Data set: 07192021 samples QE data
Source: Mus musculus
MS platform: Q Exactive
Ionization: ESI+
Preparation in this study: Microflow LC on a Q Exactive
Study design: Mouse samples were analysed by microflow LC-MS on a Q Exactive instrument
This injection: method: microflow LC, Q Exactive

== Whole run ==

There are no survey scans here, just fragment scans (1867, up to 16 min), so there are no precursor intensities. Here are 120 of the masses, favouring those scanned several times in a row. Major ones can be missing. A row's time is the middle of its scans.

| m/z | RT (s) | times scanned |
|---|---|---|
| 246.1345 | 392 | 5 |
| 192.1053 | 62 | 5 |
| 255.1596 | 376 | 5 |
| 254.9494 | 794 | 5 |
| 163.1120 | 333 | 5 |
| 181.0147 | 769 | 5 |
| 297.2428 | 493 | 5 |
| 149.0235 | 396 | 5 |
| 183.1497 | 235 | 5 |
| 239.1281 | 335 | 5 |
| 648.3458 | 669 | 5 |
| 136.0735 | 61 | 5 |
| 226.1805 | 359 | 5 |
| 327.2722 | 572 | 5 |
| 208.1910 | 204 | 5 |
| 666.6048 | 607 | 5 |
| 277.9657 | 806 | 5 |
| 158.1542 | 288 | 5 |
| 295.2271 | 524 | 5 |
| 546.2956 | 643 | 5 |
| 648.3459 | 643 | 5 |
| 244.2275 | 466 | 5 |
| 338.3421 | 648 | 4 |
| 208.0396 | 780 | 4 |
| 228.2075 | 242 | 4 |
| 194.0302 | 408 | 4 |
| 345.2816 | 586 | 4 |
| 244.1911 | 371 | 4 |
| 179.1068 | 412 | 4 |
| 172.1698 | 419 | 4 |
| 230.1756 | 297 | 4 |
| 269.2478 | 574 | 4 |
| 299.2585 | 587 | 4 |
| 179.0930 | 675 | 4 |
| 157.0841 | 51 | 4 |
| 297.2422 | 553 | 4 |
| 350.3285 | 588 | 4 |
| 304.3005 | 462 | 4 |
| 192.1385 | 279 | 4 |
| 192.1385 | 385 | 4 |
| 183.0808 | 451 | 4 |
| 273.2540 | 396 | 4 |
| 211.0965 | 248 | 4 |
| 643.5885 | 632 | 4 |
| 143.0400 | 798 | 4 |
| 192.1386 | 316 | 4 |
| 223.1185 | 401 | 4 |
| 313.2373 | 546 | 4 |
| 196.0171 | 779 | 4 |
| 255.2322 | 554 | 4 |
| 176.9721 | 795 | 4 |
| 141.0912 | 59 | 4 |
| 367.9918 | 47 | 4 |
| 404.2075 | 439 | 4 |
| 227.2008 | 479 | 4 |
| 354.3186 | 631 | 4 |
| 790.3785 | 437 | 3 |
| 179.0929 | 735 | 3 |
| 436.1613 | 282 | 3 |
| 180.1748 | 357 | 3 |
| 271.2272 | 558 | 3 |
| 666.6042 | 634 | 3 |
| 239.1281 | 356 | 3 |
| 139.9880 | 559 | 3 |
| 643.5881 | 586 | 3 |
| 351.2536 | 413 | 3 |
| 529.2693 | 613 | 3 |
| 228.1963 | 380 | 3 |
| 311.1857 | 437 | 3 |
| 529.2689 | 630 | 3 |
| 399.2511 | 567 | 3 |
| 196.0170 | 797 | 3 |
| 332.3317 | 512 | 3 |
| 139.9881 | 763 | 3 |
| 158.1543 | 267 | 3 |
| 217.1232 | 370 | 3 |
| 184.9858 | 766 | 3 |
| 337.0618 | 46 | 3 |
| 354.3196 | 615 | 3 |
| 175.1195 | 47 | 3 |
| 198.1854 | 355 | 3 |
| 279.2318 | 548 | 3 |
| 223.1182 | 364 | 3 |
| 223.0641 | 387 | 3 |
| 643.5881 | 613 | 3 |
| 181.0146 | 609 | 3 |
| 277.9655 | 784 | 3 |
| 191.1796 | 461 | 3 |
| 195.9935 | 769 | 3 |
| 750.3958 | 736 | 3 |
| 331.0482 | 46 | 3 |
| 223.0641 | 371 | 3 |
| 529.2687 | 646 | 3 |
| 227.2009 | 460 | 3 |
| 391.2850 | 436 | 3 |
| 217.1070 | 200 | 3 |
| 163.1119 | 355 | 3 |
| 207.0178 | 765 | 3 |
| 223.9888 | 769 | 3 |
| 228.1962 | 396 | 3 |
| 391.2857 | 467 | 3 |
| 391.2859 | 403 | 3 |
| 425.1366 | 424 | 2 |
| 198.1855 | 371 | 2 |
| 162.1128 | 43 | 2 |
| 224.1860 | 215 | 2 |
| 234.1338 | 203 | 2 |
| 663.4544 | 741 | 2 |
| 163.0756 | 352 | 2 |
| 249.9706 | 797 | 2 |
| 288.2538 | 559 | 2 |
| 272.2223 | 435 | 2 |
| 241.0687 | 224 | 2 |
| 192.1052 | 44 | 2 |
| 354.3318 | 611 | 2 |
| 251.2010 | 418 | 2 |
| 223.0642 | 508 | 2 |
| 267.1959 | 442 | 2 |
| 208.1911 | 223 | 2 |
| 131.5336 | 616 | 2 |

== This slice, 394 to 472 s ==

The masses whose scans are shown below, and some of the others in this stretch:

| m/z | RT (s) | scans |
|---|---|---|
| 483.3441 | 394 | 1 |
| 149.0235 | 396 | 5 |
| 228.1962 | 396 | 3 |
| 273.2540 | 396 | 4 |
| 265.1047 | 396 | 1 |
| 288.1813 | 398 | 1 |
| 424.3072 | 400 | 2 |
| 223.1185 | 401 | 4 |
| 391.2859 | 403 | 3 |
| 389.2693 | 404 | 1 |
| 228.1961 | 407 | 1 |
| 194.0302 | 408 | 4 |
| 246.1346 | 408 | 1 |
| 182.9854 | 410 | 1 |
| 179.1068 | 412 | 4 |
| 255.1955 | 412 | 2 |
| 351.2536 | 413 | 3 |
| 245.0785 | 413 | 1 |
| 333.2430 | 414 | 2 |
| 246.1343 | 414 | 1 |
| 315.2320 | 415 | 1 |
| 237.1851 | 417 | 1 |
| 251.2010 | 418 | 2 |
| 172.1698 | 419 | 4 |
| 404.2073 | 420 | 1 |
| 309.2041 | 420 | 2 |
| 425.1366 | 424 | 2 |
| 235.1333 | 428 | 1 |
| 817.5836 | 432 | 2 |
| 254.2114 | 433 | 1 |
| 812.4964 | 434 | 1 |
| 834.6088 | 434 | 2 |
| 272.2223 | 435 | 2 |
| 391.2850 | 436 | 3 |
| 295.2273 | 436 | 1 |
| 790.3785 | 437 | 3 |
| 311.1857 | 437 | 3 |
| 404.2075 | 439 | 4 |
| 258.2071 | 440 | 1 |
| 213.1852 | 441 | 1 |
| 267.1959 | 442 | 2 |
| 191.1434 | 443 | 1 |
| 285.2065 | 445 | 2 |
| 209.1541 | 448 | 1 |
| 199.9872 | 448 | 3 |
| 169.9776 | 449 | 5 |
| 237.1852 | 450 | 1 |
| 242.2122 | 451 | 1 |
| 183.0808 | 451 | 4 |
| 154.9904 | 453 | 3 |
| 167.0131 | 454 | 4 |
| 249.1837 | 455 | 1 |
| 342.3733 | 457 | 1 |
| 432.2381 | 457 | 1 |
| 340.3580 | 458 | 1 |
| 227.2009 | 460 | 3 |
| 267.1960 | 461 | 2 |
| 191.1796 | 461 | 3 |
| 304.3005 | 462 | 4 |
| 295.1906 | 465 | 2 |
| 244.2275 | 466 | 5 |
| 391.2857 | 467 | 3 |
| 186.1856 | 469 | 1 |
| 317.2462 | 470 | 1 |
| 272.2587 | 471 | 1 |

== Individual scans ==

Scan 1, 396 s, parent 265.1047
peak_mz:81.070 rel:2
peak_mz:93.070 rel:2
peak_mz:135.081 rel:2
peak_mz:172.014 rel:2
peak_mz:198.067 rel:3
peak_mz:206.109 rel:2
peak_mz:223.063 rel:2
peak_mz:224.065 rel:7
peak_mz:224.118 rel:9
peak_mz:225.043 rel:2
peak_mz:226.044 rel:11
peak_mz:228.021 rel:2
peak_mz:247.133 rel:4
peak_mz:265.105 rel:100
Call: Fragments with one fitting formula: 135.081 C9H11O+, 93.070 C7H9+, 81.070 C6H9+. No confident formula. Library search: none.

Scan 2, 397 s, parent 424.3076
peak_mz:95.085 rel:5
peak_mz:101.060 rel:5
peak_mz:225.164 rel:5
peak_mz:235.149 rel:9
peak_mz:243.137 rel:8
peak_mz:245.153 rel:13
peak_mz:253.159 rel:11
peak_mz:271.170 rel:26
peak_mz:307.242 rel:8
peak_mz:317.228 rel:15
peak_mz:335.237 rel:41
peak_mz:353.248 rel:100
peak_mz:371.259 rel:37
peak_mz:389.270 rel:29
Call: [M+NH4]+ of C24H38O5; best candidate, uncertain: 7-Ketodeoxycholic acid, CC(CCC(=O)O)C1CCC2C3C(=O)CC4CC(O)CCC4(C)C3CC(O)C12C. (p = 0.65). Likely class: Steroids and steroid derivatives.
Ranked candidates for C24H38O5 [M+NH4]+: 7-Ketodeoxycholic acid, CC(CCC(=O)O)C1CCC2C3C(=O)CC4CC(O)CCC4(C)C3CC(O)C12C: 0.65; none of these: 0.35
Peak formulas, by exact mass: 389.270 = C24H37O4+ (loss of H2O + NH3); 371.259 = C24H35O3+ (loss of 2 H2O + NH3); 353.248 = C24H33O2+; 335.237 = C24H31O+; 307.242 = C23H31+; 225.164 = C17H21+; 101.060 = C5H9O2+; 95.085 = C7H11+

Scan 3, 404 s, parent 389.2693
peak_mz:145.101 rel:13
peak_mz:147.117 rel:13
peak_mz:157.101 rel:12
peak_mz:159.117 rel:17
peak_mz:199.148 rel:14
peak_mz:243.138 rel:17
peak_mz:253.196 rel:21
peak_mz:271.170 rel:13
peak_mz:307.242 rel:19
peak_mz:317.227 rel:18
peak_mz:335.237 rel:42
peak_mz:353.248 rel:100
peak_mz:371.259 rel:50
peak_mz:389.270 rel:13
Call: Comes out with scan 2, and together they fit one molecule, C24H38O5, as [M+NH4]+ there and [M+H-H2O]+ here. That would make the ion C24H37O4+.
Peak formulas, by exact mass: 389.270 = C24H37O4+ (precursor); 371.259 = C24H35O3+ (loss of H2O); 353.248 = C24H33O2+ (loss of 2 H2O); 335.237 = C24H31O+ (loss of 3 H2O); 317.227 = C24H29+; 307.242 = C23H31+; 271.170 = C18H23O2+; 253.196 = C19H25+; 243.138 = C16H19O2+; 199.148 = C15H19+; 159.117 = C12H15+; 157.101 = C12H13+; 147.117 = C11H15+; 145.101 = C11H13+

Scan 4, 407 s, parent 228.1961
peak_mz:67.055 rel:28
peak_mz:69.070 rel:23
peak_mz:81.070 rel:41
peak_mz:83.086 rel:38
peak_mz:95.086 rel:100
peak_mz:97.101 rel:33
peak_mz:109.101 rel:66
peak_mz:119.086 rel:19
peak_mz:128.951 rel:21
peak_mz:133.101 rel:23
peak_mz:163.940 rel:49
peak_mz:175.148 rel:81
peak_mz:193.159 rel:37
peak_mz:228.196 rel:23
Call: The ion is C13H26NO2+. (p = 1.00). Likely class: Fatty Acyls.
Peak formulas, by exact mass: 228.196 = C13H26NO2+ (precursor); 193.159 = C13H21O+ (loss of H2O + NH3); 175.148 = C13H19+ (loss of 2 H2O + NH3); 133.101 = C10H13+; 119.086 = C9H11+; 109.101 = C8H13+; 97.101 = C7H13+; 95.086 = C7H11+; 83.086 = C6H11+; 81.070 = C6H9+; 69.070 = C5H9+; 67.055 = C5H7+

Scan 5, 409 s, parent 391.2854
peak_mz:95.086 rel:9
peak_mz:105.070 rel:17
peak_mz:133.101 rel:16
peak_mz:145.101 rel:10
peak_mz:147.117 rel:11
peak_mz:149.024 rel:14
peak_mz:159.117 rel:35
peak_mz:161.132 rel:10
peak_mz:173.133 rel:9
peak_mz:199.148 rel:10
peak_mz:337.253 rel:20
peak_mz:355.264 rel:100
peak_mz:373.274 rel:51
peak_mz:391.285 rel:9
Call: Ion C24H39O4+, likely [M+H]+ of C24H38O4; structure open. (p = 0.81). Likely class: Steroids and steroid derivatives.
Ranked candidates for C24H38O4 [M+H]+: CC(CCC(=O)O)C1CCC2C3CC(=O)C4CC(O)CCC4(C)C3CCC12C: 0.09; 3beta,7beta-Dihydroxychol-5-en-24-oic Acid, CC(CCC(=O)O)C1CCC2C3C(O)C=C4CC(O)CCC4(C)C3CCC12C: 0.05; none of these: 0.86
Peak formulas, by exact mass: 391.285 = C24H39O4+ (precursor); 373.274 = C24H37O3+ (loss of H2O); 355.264 = C24H35O2+ (loss of 2 H2O); 337.253 = C24H33O+ (loss of 3 H2O); 199.148 = C15H19+; 173.133 = C13H17+; 161.132 = C12H17+; 159.117 = C12H15+; 149.024 = C8H5O3+; 147.117 = C11H15+; 145.101 = C11H13+; 133.101 = C10H13+; 105.070 = C8H9+; 95.086 = C7H11+

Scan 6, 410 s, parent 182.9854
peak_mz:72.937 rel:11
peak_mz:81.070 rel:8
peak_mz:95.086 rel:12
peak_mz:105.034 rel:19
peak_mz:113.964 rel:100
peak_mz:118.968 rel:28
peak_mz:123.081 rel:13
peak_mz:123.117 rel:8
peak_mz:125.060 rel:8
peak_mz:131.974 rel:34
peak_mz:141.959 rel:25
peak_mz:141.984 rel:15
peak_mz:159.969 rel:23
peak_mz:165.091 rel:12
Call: Likely inorganic or metal-containing ion. (p = 0.80)

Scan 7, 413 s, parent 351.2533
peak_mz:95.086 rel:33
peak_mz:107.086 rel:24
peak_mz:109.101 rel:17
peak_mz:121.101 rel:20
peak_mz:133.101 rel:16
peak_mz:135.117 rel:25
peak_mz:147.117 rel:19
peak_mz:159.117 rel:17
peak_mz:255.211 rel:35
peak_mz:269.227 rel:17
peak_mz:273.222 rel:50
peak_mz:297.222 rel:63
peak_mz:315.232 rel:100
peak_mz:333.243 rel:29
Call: Level 3: related to the [M+H-H2O]+ ion of aphidicolin, CC1(CO)C(O)CCC2(C)C1CCC1CC3CC12CCC3(O)CO, with +CH2O (+30.0106 Da). Ion formula C21H35O4+. The formula is firmer than the structure.
Peak formulas, by exact mass: 333.243 = C21H33O3+ (loss of H2O); 315.232 = C21H31O2+ (loss of 2 H2O); 297.222 = C21H29O+ (loss of 3 H2O); 273.222 = C19H29O+ (loss of C2H6O3); 255.211 = C19H27+; 159.117 = C12H15+; 147.117 = C11H15+; 135.117 = C10H15+; 133.101 = C10H13+; 121.101 = C9H13+; 109.101 = C8H13+; 107.086 = C8H11+; 95.086 = C7H11+

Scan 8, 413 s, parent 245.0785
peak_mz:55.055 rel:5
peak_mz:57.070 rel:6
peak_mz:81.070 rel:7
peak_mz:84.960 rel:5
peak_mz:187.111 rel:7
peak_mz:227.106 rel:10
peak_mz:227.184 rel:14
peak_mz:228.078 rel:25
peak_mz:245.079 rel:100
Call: The ion is C12H14NaO4+. Another ion of the same compound would help confirm this.

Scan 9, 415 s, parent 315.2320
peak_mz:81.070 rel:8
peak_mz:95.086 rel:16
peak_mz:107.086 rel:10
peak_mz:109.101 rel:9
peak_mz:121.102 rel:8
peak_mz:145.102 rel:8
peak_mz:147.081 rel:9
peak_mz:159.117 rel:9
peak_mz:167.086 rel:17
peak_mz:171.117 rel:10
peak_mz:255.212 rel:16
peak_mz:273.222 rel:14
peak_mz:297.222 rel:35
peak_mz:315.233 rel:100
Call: The ion is C21H31O2+. (p = 1.00). Likely class: Steroids and steroid derivatives.
Peak formulas, by exact mass: 315.233 = C21H31O2+ (precursor); 297.222 = C21H29O+ (loss of H2O); 273.222 = C19H29O+ (loss of C2H2O); 255.212 = C19H27+ (loss of C2H4O2); 171.117 = C13H15+; 167.086 = C13H11+; 159.117 = C12H15+; 147.081 = C10H11O+; 145.102 = C11H13+; 121.102 = C9H13+; 109.101 = C8H13+; 107.086 = C8H11+; 95.086 = C7H11+; 81.070 = C6H9+

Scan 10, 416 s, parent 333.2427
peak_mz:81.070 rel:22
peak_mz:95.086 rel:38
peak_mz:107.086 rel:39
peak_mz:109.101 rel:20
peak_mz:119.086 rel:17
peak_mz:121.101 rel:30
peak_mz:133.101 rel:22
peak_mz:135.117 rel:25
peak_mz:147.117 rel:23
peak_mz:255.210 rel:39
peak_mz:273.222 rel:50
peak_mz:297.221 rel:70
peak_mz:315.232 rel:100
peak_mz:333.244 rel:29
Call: The ion is C21H33O3+. (p = 1.00).
Peak formulas, by exact mass: 333.244 = C21H33O3+ (precursor); 315.232 = C21H31O2+ (loss of H2O); 297.221 = C21H29O+ (loss of 2 H2O); 273.222 = C19H29O+ (loss of C2H4O2); 255.210 = C19H27+ (loss of C2H6O3); 147.117 = C11H15+; 135.117 = C10H15+; 133.101 = C10H13+; 121.101 = C9H13+; 119.086 = C9H11+; 109.101 = C8H13+; 107.086 = C8H11+; 95.086 = C7H11+; 81.070 = C6H9+

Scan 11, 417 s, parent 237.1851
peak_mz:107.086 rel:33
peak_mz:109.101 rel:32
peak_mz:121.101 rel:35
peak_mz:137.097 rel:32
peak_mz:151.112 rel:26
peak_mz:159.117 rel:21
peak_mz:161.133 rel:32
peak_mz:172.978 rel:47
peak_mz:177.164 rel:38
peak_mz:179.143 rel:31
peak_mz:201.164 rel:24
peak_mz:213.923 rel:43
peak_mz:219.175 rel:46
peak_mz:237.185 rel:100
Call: The ion is C15H25O2+. (p = 1.00). Likely class: Prenol lipids.
Peak formulas, by exact mass: 237.185 = C15H25O2+ (precursor); 219.175 = C15H23O+ (loss of H2O); 201.164 = C15H21+ (loss of 2 H2O); 179.143 = C12H19O+ (loss of C3H6O); 177.164 = C13H21+ (loss of C2H4O2); 161.133 = C12H17+ (loss of C3H8O2); 159.117 = C12H15+; 151.112 = C10H15O+ (loss of C5H10O); 137.097 = C9H13O+; 121.101 = C9H13+; 109.101 = C8H13+; 107.086 = C8H11+

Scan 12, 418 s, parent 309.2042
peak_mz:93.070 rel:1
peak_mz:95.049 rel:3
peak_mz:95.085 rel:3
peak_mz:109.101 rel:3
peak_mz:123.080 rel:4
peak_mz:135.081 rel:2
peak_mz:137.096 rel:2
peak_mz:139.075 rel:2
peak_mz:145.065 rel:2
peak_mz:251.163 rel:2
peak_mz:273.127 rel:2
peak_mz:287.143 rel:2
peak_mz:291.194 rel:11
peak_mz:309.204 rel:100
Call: Best ion formula, uncertain: C16H30NaO4+. (p = 0.74).
Peak formulas, by exact mass: 309.204 = C16H30NaO4+ (precursor); 291.194 = C16H28NaO3+ (loss of H2O); 251.163 = C13H24NaO3+ (loss of C3H6O); 139.075 = C8H11O2+; 137.096 = C9H13O+; 135.081 = C9H11O+; 123.080 = C8H11O+; 109.101 = C8H13+; 95.085 = C7H11+; 95.049 = C6H7O+; 93.070 = C7H9+

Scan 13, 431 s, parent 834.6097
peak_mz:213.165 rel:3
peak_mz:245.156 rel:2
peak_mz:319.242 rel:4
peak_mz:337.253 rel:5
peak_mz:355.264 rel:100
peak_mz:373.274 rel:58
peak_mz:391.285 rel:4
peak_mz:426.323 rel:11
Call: The ion is C48H84NO10+. (p = 0.95).
Peak formulas, by exact mass: 426.323 = C24H44NO5+; 391.285 = C24H39O4+; 373.274 = C24H37O3+; 355.264 = C24H35O2+; 337.253 = C24H33O+; 319.242 = C24H31+

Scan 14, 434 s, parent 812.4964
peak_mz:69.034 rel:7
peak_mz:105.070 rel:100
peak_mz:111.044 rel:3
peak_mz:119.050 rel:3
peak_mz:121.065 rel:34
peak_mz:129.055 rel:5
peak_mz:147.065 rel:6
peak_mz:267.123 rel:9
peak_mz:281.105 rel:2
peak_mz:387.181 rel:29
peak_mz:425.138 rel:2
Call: Fragments with one fitting formula: 121.065 C8H9O+, 105.070 C8H9+, 69.034 C4H5O+. No confident formula. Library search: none.

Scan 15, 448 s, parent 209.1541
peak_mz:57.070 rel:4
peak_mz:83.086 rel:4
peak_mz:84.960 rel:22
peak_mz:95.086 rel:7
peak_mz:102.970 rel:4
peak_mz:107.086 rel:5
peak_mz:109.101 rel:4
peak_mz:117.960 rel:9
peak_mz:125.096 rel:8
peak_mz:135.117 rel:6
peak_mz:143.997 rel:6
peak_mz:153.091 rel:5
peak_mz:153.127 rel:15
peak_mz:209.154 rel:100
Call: The ion is C13H21O2+. (p = 0.99).
Peak formulas, by exact mass: 209.154 = C13H21O2+ (precursor); 153.127 = C10H17O+ (loss of C3H4O); 153.091 = C9H13O2+ (loss of C4H8); 135.117 = C10H15+ (loss of C3H6O2); 125.096 = C8H13O+ (loss of C5H8O); 109.101 = C8H13+; 107.086 = C8H11+; 95.086 = C7H11+; 83.086 = C6H11+; 57.070 = C4H9+

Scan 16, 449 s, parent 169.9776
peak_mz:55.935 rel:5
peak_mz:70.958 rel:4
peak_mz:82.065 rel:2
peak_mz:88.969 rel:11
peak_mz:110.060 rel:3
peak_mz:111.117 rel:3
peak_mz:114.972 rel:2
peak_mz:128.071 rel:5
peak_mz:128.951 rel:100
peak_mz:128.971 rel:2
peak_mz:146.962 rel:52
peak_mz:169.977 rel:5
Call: Likely inorganic or metal-containing ion. (p = 0.80)

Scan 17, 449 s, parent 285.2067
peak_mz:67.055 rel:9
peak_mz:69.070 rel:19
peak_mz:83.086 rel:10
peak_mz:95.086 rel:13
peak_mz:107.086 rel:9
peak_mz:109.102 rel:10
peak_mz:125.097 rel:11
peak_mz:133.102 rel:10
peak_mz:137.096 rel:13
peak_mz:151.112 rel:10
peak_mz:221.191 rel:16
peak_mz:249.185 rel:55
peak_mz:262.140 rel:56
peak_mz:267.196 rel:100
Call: A weak lead: FA 16:2;O2, C16H28O4, [M+H]+. (p = 0.55).
Peak formulas, by exact mass: 267.196 = C16H27O3+ (loss of H2O); 249.185 = C16H25O2+ (loss of 2 H2O); 221.191 = C15H25O+ (loss of CH2O2 + H2O); 151.112 = C10H15O+; 137.096 = C9H13O+; 133.102 = C10H13+; 125.097 = C8H13O+; 109.102 = C8H13+; 107.086 = C8H11+; 95.086 = C7H11+; 83.086 = C6H11+; 69.070 = C5H9+; 67.055 = C5H7+

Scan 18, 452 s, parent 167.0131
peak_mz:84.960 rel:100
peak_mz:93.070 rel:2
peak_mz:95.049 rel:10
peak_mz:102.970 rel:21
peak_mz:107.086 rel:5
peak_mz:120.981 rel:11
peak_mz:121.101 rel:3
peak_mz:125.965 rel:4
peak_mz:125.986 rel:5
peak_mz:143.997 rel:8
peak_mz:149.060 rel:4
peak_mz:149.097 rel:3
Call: Likely inorganic or metal-containing ion. (p = 0.80)

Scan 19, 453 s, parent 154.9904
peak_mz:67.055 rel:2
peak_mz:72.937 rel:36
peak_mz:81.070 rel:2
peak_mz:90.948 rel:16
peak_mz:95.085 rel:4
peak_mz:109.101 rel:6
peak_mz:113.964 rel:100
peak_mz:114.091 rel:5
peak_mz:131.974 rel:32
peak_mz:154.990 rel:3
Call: Likely inorganic or metal-containing ion. (p = 0.80)

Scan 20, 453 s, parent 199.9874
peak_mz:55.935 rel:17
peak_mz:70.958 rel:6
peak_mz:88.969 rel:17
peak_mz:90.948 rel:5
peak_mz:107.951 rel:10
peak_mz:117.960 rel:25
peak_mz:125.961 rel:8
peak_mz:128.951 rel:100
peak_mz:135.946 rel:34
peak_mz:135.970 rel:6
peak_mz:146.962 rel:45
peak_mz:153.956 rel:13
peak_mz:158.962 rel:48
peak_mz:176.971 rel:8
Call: Likely inorganic or metal-containing ion. (p = 0.80)

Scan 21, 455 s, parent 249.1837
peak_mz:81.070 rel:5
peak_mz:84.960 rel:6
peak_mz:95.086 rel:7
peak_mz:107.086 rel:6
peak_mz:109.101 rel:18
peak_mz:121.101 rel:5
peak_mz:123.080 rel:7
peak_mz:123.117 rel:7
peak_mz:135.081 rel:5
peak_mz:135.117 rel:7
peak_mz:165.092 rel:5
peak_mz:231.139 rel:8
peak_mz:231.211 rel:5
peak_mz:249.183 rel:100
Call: Ion C14H26NaO2+, likely [M+Na]+ of C14H26O2; structure open. Another ion of the same compound would help confirm this. (p = 0.87).
Peak formulas, by exact mass: 249.183 = C14H26NaO2+ (precursor); 135.117 = C10H15+; 123.117 = C9H15+; 123.080 = C8H11O+; 121.101 = C9H13+; 109.101 = C8H13+; 107.086 = C8H11+; 95.086 = C7H11+; 81.070 = C6H9+

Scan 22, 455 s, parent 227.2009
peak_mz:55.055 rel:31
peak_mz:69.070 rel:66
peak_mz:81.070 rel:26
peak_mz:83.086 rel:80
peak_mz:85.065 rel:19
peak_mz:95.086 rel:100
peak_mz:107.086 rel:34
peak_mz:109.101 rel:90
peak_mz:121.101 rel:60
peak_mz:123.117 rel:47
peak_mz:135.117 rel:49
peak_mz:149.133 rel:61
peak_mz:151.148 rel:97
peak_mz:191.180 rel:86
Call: The ion is C14H27O2+. (p = 1.00).
Peak formulas, by exact mass: 191.180 = C14H23+ (loss of 2 H2O); 151.148 = C11H19+ (loss of C3H8O2); 149.133 = C11H17+; 123.117 = C9H15+; 121.101 = C9H13+; 109.101 = C8H13+; 107.086 = C8H11+; 95.086 = C7H11+; 85.065 = C5H9O+; 83.086 = C6H11+; 81.070 = C6H9+; 69.070 = C5H9+; 55.055 = C4H7+

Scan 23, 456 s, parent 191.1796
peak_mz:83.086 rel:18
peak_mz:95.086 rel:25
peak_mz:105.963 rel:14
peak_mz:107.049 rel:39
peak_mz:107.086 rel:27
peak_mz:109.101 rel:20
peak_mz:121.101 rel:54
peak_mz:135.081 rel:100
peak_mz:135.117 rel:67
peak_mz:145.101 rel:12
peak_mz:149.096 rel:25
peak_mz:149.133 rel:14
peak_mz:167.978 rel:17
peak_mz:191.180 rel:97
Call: The ion is C14H23+. (p = 0.98).
Peak formulas, by exact mass: 191.180 = C14H23+ (precursor); 149.133 = C11H17+ (loss of C3H6); 135.117 = C10H15+ (loss of C4H8); 121.101 = C9H13+ (loss of C5H10); 109.101 = C8H13+ (loss of C6H10); 107.086 = C8H11+ (loss of C6H12); 95.086 = C7H11+ (loss of C7H12); 83.086 = C6H11+

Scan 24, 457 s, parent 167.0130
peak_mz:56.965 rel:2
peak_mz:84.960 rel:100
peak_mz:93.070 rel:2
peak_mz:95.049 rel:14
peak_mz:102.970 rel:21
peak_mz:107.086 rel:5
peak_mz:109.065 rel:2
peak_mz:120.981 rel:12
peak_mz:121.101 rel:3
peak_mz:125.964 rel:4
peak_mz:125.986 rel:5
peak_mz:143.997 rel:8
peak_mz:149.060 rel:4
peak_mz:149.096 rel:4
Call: Likely inorganic or metal-containing ion. (p = 0.80)

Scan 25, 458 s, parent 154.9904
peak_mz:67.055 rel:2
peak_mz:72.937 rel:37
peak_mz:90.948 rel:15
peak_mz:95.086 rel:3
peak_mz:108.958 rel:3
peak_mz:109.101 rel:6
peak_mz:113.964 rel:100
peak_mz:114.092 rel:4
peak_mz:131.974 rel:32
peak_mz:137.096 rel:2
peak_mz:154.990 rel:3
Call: Likely inorganic or metal-containing ion. (p = 0.80)

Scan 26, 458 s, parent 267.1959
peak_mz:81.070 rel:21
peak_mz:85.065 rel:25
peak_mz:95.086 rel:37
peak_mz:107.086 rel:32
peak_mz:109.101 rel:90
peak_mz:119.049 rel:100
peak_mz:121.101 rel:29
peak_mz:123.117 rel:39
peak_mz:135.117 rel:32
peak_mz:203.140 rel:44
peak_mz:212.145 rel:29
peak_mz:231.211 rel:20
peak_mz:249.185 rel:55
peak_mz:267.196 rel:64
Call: The ion is C16H27O3+. (p = 1.00).
Peak formulas, by exact mass: 267.196 = C16H27O3+ (precursor); 249.185 = C16H25O2+ (loss of H2O); 135.117 = C10H15+; 123.117 = C9H15+; 121.101 = C9H13+; 119.049 = C8H7O+; 109.101 = C8H13+; 107.086 = C8H11+; 95.086 = C7H11+; 85.065 = C5H9O+; 81.070 = C6H9+

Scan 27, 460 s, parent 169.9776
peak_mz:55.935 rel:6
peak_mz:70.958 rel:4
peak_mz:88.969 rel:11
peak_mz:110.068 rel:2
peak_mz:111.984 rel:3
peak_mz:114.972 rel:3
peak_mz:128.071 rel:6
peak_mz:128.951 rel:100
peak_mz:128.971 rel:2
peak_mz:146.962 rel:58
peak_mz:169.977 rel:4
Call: Likely inorganic or metal-containing ion. (p = 0.80)

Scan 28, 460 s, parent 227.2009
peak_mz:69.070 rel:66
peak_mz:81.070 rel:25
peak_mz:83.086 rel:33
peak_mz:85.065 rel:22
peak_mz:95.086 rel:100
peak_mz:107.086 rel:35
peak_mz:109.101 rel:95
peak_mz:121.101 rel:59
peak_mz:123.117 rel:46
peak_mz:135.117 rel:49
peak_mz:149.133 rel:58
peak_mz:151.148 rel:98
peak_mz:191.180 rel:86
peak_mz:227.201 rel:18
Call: The ion is C14H27O2+. (p = 1.00).
Peak formulas, by exact mass: 227.201 = C14H27O2+ (precursor); 191.180 = C14H23+ (loss of 2 H2O); 151.148 = C11H19+ (loss of C3H8O2); 149.133 = C11H17+; 123.117 = C9H15+; 121.101 = C9H13+; 109.101 = C8H13+; 107.086 = C8H11+; 95.086 = C7H11+; 85.065 = C5H9O+; 83.086 = C6H11+; 81.070 = C6H9+; 69.070 = C5H9+

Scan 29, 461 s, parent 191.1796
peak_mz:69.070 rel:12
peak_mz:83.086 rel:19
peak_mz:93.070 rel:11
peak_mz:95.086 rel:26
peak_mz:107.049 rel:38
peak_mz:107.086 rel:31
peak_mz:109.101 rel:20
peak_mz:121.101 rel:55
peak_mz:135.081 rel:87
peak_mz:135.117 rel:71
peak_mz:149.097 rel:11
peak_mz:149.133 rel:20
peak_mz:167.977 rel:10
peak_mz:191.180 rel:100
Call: The ion is C14H23+. (p = 0.98).
Peak formulas, by exact mass: 191.180 = C14H23+ (precursor); 149.133 = C11H17+ (loss of C3H6); 135.117 = C10H15+ (loss of C4H8); 121.101 = C9H13+ (loss of C5H10); 109.101 = C8H13+ (loss of C6H10); 107.086 = C8H11+ (loss of C6H12); 95.086 = C7H11+ (loss of C7H12); 93.070 = C7H9+ (loss of C7H14); 83.086 = C6H11+; 69.070 = C5H9+

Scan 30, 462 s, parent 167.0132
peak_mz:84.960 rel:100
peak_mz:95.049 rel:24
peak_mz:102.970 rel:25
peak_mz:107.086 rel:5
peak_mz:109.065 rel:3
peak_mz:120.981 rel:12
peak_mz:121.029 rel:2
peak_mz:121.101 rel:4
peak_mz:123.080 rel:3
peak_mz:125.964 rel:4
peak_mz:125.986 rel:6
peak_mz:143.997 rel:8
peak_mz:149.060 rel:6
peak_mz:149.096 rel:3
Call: Likely inorganic or metal-containing ion. (p = 0.80)

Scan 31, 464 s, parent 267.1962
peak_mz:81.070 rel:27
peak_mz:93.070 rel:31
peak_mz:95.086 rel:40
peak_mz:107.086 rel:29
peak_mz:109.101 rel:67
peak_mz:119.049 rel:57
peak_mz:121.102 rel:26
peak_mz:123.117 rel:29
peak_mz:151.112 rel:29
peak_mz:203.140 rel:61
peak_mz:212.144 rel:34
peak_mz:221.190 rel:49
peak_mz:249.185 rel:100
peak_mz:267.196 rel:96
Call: The ion is C16H27O3+. A better scan would help confirm this. (p = 0.98).
Peak formulas, by exact mass: 267.196 = C16H27O3+ (precursor); 249.185 = C16H25O2+ (loss of H2O); 221.190 = C15H25O+ (loss of CH2O2); 151.112 = C10H15O+; 123.117 = C9H15+; 121.102 = C9H13+; 119.049 = C8H7O+; 109.101 = C8H13+; 107.086 = C8H11+; 95.086 = C7H11+; 93.070 = C7H9+; 81.070 = C6H9+

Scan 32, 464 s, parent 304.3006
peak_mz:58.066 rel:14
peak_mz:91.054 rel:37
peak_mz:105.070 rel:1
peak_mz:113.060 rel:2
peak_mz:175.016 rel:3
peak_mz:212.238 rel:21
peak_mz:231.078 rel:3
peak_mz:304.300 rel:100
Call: [M]+ of C21H38N: Benzododecinium, CCCCCCCCCCCC[N+](C)(C)Cc1ccccc1, or an isomer much like it. (p = 0.95). Likely class: Benzene and substituted derivatives.
Peak formulas, by exact mass: 304.300 = C21H38N+ (precursor); 212.238 = C14H30N+ (loss of C7H8); 91.054 = C7H7+; 58.066 = C3H8N+

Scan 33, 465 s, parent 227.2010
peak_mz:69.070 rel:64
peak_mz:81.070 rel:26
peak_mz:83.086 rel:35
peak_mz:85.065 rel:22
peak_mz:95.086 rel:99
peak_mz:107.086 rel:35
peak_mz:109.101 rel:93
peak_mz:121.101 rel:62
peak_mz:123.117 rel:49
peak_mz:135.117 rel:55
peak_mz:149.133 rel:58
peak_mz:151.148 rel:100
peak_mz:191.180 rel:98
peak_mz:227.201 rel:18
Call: The ion is C14H27O2+. (p = 1.00).
Peak formulas, by exact mass: 227.201 = C14H27O2+ (precursor); 191.180 = C14H23+ (loss of 2 H2O); 151.148 = C11H19+ (loss of C3H8O2); 149.133 = C11H17+; 123.117 = C9H15+; 121.101 = C9H13+; 109.101 = C8H13+; 107.086 = C8H11+; 95.086 = C7H11+; 85.065 = C5H9O+; 83.086 = C6H11+; 81.070 = C6H9+; 69.070 = C5H9+

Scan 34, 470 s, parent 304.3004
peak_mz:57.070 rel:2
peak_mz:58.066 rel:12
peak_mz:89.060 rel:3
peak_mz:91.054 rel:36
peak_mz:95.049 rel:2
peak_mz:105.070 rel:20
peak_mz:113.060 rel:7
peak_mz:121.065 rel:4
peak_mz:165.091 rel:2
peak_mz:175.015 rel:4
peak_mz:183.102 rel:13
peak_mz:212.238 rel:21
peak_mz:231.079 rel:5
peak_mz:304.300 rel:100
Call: The ion is C21H38N+. (p = 1.00). Likely class: Benzene and substituted derivatives.
Peak formulas, by exact mass: 304.300 = C21H38N+ (precursor); 212.238 = C14H30N+ (loss of C7H8); 105.070 = C8H9+; 91.054 = C7H7+; 58.066 = C3H8N+; 57.070 = C4H9+

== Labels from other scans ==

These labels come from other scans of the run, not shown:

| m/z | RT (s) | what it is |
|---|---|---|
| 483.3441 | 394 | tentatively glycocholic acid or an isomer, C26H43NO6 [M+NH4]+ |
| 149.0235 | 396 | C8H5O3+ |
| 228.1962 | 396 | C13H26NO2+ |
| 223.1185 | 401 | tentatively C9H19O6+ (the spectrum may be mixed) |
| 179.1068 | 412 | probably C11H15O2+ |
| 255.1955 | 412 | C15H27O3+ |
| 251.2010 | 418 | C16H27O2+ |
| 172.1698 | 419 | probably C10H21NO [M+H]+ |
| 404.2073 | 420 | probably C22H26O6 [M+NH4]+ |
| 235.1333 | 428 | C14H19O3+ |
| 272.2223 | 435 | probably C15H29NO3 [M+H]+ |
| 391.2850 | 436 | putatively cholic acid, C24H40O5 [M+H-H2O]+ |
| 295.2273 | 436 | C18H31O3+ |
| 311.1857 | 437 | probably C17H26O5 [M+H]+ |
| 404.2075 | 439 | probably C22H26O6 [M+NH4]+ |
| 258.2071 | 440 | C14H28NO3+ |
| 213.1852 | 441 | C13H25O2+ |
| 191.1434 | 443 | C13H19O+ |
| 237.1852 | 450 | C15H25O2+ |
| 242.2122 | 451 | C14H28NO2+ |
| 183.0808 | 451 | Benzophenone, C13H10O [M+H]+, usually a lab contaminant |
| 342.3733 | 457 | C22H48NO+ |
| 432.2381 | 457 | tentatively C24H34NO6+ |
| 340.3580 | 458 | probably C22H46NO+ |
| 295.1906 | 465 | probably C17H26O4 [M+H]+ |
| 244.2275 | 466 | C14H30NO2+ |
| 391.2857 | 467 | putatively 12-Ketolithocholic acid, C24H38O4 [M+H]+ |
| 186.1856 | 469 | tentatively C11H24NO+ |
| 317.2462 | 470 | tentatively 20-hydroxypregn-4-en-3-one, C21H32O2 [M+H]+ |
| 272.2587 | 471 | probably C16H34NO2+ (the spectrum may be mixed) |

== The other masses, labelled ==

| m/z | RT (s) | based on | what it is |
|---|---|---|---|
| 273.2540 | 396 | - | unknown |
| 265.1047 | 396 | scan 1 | unknown |
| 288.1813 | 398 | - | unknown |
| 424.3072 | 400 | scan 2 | tentatively 7-Ketodeoxycholic acid, C24H38O5 [M+NH4]+ |
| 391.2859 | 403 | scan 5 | probably C24H38O4 [M+H]+ |
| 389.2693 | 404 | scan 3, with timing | probably [M+H-H2O]+ of the molecule that gives 424.3072 (tentatively 7-Ketodeoxycholic acid) |
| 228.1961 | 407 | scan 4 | C13H26NO2+ |
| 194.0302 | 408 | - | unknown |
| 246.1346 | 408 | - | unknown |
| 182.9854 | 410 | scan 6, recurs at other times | probably an inorganic or metal-containing ion (perhaps background, or a peak's tail) |
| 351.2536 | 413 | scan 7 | C21H35O4+ |
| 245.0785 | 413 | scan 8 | probably C12H14NaO4+ |
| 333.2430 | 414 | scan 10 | C21H33O3+ |
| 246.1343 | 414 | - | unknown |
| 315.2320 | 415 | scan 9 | C21H31O2+ |
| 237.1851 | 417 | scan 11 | C15H25O2+ |
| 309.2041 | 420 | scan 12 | tentatively C16H30NaO4+ |
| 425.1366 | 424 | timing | probably [M+K]+ of the molecule that gives 404.2073 (C22H26O6) |
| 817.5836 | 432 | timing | probably [2M+H]+ of the molecule that gives 391.2850 (putatively cholic acid) |
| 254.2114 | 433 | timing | probably [M+H-H2O]+ of the molecule that gives 272.2223 (C15H29NO3) |
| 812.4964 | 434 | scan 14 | unknown |
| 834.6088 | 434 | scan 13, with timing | probably [2M+NH4]+ of the molecule that gives 391.2850 (putatively cholic acid) |
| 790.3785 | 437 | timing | probably [2M+NH4]+ of the molecule that gives 404.2075 (C22H26O6) |
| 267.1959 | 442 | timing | probably [M+H-H2O]+ of the molecule that gives 285.2065 (tentatively FA 16:2;O2) |
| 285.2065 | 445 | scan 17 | tentatively FA 16:2;O2, C16H28O4 [M+H]+ |
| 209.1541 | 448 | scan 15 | C13H21O2+ |
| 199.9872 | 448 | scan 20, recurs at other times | probably an inorganic or metal-containing ion (perhaps background, or a peak's tail) |
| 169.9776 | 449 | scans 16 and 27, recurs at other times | probably an inorganic or metal-containing ion (perhaps background, or a peak's tail) |
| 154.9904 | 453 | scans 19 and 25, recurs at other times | probably an inorganic or metal-containing ion (perhaps background, or a peak's tail) |
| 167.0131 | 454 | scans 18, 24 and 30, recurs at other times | probably an inorganic or metal-containing ion (perhaps background, or a peak's tail) |
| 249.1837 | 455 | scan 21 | probably C14H26O2 [M+Na]+ |
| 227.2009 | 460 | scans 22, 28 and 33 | C14H27O2+ |
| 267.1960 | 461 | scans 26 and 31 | C16H27O3+ |
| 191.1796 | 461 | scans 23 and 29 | C14H23+ |
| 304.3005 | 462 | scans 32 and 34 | Benzododecinium or an isomer, C21H38N [M]+, usually a lab contaminant |

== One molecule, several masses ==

- At 400 s, 2 masses probably come from one molecule, tentatively 7-Ketodeoxycholic acid (C24H38O5): 424.3072 [M+NH4]+ and 389.2693 [M+H-H2O]+.
- At 420 s, 2 masses probably come from one molecule, C22H26O6: 404.2073 [M+NH4]+ and 425.1366 [M+K]+.
- At 435 s, 2 masses probably come from one molecule, C15H29NO3: 272.2223 [M+H]+ and 254.2114 [M+H-H2O]+.
- At 436 s, 3 masses probably come from one molecule, putatively cholic acid (C24H40O5): 391.2850 [M+H-H2O]+, 817.5836 [2M+H]+ and 834.6088 [2M+NH4]+.
- At 439 s, 2 masses probably come from one molecule, C22H26O6: 404.2075 [M+NH4]+ and 790.3785 [2M+NH4]+.
- At 445 s, 2 masses probably come from one molecule, tentatively FA 16:2;O2 (C16H28O4): 285.2065 [M+H]+ and 267.1959 [M+H-H2O]+.